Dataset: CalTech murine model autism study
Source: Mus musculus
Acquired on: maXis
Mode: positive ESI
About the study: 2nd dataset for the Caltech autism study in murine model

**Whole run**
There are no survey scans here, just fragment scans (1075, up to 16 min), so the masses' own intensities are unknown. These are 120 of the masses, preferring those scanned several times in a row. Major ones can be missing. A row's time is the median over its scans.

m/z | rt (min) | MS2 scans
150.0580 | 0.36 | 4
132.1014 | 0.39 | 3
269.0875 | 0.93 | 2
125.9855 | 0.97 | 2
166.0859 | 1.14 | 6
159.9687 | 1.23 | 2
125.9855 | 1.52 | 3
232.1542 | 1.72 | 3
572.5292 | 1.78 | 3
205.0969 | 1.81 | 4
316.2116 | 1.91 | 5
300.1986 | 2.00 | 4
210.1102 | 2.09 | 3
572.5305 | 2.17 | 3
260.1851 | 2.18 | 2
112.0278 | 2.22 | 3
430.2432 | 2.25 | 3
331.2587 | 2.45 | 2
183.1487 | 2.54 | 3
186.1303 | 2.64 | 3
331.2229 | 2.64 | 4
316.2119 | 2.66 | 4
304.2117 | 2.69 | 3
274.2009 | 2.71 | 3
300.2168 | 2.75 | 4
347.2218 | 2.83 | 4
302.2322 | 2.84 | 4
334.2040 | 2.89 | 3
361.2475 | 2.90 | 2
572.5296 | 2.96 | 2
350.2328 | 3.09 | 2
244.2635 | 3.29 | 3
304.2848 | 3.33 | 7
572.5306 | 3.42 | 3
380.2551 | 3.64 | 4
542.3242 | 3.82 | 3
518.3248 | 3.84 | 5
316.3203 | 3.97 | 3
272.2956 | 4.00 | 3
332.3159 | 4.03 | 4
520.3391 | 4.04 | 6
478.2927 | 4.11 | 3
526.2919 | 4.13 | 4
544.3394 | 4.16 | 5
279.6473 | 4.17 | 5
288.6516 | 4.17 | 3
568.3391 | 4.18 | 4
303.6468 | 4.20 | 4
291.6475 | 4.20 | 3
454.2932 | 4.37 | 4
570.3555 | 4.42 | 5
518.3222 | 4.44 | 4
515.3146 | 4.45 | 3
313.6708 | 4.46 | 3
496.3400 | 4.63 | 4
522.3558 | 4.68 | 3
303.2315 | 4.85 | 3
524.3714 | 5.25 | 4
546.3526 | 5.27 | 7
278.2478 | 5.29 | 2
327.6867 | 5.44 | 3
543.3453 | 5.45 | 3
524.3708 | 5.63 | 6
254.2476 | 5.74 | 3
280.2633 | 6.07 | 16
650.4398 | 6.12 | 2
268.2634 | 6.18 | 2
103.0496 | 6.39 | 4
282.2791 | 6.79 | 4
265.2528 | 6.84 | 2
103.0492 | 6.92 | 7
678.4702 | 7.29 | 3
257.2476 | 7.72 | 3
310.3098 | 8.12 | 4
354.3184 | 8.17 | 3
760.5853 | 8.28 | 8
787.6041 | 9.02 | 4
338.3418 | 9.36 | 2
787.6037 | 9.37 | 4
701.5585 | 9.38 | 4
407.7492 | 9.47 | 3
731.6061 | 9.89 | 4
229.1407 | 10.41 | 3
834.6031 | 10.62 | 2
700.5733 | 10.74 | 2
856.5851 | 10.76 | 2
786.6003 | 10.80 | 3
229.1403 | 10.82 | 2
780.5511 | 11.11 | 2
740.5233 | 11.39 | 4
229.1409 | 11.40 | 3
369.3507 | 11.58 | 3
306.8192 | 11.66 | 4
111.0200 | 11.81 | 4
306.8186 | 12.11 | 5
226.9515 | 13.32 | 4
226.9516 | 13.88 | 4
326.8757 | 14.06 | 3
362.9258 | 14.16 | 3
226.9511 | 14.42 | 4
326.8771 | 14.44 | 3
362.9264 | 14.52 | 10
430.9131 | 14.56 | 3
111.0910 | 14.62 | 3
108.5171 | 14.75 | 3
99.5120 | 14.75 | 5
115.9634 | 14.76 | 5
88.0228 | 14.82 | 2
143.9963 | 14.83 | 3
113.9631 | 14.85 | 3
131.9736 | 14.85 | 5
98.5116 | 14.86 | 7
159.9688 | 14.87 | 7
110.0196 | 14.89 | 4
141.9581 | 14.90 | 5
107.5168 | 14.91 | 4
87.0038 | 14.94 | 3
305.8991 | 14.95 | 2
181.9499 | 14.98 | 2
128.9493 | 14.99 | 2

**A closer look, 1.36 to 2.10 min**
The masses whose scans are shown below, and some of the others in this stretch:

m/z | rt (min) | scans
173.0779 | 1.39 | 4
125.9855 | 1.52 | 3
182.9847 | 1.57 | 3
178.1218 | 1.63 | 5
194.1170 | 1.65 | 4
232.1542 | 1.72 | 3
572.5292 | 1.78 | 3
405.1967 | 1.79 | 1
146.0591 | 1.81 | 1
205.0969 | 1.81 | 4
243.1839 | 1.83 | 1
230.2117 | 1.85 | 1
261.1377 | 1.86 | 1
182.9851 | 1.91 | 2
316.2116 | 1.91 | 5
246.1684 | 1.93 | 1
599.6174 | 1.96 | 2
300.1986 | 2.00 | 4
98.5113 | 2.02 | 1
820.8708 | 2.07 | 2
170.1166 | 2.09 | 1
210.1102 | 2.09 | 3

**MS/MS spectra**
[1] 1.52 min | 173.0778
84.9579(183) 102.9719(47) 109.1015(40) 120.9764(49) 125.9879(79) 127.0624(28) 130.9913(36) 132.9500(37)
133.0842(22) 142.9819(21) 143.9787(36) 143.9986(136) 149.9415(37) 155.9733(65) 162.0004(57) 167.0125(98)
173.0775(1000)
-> Reads as inorganic or metal-containing ion. This scan alone may not settle the call. Estimated probability 0.70.

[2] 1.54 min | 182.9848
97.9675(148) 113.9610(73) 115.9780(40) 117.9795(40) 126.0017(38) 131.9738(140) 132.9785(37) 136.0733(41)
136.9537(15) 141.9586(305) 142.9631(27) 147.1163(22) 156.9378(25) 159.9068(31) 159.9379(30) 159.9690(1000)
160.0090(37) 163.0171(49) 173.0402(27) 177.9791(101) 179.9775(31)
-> Reads as inorganic or metal-containing ion. Estimated probability 0.80.

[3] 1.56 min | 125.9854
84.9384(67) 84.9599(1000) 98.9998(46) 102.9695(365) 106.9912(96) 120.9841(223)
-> Probably not a sample metabolite as such: calcium adduct ion, CaC3H4NO2+. Estimated probability 0.65.

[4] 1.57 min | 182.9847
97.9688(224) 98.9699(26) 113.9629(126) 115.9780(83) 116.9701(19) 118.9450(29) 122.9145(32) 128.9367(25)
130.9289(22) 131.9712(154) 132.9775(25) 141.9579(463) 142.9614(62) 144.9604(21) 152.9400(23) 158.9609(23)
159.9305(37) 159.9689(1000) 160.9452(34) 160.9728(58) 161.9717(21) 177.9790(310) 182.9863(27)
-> Reads as inorganic or metal-containing ion. Estimated probability 0.80.

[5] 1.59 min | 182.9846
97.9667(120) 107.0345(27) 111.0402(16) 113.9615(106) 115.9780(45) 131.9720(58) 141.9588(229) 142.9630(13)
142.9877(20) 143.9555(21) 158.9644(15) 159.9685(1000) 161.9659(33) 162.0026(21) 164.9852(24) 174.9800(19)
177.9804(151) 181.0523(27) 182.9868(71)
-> Reads as inorganic or metal-containing ion. Estimated probability 0.80.

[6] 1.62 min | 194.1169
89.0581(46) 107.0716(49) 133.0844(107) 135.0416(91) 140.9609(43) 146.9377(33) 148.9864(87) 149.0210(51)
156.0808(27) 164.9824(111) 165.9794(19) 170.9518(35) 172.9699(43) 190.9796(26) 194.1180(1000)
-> Ion formula probably C11H16NO2+.

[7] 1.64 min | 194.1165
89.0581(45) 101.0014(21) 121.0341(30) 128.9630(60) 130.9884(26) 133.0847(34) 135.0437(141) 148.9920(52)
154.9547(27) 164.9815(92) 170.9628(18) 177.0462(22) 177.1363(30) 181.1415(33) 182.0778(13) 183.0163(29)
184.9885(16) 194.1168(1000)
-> Ion formula probably C11H16NO2+. This scan alone may not settle the call.

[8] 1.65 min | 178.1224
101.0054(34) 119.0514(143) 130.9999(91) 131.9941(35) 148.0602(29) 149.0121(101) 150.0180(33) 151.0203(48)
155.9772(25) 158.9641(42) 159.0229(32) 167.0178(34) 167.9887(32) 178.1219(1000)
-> The ion is C11H16NO+. This scan alone may not settle the call.

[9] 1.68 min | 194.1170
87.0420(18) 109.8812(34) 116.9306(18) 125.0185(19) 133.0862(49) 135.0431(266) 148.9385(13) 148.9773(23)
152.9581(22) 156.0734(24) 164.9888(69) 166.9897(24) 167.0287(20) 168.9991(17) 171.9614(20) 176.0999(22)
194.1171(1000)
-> Ion formula probably C11H16NO2+. Estimated probability 0.74.
Annotated peaks:
  194.1171 C11H16NO2+ (precursor)
  135.0431 C8H7O2+ loss of C3H9N

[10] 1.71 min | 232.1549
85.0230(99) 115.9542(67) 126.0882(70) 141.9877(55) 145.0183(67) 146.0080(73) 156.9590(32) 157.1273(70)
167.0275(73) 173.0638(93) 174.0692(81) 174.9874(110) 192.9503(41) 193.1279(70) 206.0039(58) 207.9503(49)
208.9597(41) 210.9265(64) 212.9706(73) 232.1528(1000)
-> Ion formula probably C11H22NO4+. This scan alone may not settle the call.

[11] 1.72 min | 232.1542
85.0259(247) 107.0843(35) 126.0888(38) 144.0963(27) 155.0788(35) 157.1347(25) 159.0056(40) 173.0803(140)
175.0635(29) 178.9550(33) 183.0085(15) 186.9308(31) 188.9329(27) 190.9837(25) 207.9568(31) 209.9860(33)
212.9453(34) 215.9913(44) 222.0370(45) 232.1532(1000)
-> Ion formula probably C11H22NO4+.

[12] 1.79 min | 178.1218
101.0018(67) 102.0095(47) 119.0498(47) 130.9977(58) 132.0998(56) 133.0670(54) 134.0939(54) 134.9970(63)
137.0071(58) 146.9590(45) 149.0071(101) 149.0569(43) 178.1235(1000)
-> Ion formula probably C11H16NO+. This scan alone may not settle the call.

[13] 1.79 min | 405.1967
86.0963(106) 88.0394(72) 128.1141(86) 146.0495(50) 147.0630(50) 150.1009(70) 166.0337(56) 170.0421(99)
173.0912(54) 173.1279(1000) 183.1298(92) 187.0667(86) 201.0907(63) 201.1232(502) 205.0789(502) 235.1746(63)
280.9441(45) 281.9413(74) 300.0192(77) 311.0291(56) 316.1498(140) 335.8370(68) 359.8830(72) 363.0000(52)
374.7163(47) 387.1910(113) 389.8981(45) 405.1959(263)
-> Ion formula probably C16H29N4O8+. Estimated probability 0.79.
Annotated peaks:
  405.1959 C16H29N4O8+ (precursor)
  316.1498 C13H22N3O6+ loss of C3H7NO2
  235.1746 C9H23N4O3+
  201.1232 C9H17N2O3+
  201.0907 C13H13O2+
  173.1279 C8H17N2O2+
  173.0912 C7H13N2O3+
  166.0337 C4H8NO6+
  88.0394 C3H6NO2+
  86.0963 C5H12N+

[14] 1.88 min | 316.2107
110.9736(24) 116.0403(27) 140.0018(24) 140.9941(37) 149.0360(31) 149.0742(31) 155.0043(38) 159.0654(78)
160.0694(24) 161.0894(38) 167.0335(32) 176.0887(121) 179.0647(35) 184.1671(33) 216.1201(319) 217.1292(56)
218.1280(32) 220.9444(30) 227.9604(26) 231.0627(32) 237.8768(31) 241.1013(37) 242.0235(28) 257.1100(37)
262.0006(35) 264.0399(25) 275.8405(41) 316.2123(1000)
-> Ion formula probably C16H30NO5+. This scan alone may not settle the call.

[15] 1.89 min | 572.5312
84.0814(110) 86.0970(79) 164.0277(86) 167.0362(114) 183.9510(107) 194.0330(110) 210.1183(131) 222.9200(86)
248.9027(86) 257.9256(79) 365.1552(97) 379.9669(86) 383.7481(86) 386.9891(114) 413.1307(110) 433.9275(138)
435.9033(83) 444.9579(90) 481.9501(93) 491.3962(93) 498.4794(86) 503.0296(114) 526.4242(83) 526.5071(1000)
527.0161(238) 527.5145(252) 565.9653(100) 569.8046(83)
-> Formula: undetermined. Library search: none.

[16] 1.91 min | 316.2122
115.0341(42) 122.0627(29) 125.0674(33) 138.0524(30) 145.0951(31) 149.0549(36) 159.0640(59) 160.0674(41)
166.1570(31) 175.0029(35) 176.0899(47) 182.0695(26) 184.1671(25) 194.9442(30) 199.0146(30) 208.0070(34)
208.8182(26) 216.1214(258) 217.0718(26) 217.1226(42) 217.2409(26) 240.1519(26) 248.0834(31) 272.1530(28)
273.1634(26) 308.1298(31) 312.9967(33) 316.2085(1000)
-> Likely formula C16H29NO5 ([M+H]+, ion C16H30NO5+).

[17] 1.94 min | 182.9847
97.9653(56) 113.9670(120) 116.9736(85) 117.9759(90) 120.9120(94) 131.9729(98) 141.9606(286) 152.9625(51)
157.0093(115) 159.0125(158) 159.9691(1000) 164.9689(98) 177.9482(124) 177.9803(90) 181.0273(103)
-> Reads as inorganic or metal-containing ion. This scan alone may not settle the call. Estimated probability 0.78.

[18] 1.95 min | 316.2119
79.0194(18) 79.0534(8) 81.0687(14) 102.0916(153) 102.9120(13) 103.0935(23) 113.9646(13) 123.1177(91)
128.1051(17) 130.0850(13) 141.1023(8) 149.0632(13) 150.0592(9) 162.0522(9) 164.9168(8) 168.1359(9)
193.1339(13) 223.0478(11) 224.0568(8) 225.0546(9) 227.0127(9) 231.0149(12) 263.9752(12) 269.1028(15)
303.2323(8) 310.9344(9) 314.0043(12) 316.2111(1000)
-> Ion formula probably C16H30NO5+. This scan alone may not settle the call. Estimated probability 0.78.
Annotated peaks:
  316.2111 C16H30NO5+ (precursor)
  130.0850 C6H12NO2+
  123.1177 C9H15+
  102.0916 C5H12NO+
  81.0687 C6H9+
  79.0534 C6H7+
Ranked candidates for C16H29NO5 [M+H]+:
  COC(=O)CCC(=O)OCCN1C(C)(C)CC(O)CC1(C)C (0.15)
  C=C(CC(=O)OC)OOCCN1C(C)(C)CC(O)CC1(C)C (0.10)
  none of these (0.75)

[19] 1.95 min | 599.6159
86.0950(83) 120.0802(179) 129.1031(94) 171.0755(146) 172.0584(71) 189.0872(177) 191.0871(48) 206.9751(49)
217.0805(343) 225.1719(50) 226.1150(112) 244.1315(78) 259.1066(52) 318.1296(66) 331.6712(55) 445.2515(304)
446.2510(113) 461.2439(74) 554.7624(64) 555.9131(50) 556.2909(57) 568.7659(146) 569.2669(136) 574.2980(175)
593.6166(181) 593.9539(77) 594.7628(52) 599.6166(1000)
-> Formula: undetermined. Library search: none.

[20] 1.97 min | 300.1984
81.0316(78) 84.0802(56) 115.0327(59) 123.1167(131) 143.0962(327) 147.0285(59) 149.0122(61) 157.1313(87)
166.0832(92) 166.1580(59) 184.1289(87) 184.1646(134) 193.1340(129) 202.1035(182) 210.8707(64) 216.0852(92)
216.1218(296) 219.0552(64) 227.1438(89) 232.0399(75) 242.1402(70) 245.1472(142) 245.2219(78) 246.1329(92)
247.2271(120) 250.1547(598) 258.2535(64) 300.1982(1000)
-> Formula: undetermined. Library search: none.

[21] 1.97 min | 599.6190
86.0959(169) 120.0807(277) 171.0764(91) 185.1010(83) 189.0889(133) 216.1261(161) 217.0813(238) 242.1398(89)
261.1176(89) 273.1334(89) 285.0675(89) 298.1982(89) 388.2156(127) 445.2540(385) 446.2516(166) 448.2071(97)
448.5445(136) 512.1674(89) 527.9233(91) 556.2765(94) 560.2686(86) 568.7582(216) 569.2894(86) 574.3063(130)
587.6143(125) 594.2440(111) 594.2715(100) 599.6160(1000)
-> Formula: undetermined. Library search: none.

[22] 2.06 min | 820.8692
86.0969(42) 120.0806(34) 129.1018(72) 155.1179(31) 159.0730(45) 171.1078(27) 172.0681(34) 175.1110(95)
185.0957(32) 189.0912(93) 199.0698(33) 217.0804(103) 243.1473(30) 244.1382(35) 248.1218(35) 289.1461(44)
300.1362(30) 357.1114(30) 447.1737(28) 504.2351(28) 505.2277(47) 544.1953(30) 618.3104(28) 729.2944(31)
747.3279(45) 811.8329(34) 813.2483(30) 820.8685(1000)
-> Formula: undetermined. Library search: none.

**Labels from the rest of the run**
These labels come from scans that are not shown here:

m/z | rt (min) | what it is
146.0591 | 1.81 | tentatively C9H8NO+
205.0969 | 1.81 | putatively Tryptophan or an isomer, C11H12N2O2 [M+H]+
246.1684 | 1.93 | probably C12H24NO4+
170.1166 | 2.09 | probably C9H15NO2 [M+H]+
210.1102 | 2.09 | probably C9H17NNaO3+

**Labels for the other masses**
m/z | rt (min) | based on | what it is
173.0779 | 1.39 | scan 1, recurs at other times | probably an inorganic or metal-containing ion (perhaps background, or a peak's tail)
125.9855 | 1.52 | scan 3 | probably a calcium adduct ion
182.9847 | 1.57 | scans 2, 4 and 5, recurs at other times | probably an inorganic or metal-containing ion (perhaps background, or a peak's tail)
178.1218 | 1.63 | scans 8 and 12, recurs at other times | probably C11H16NO+ (perhaps background, or a peak's tail)
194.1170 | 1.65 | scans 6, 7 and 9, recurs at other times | tentatively C11H16NO2+ (perhaps background, or a peak's tail)
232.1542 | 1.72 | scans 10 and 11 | tentatively C11H22NO4+
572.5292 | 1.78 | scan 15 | not assigned
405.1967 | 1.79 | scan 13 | tentatively C16H29N4O8+
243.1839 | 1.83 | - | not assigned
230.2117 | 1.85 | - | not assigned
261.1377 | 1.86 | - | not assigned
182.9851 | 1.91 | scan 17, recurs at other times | probably an inorganic or metal-containing ion (perhaps background, or a peak's tail)
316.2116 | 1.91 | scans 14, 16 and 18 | probably C16H29NO5 [M+H]+
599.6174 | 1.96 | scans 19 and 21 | not assigned
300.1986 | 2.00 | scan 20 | not assigned
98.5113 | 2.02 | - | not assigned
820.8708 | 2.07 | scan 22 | not assigned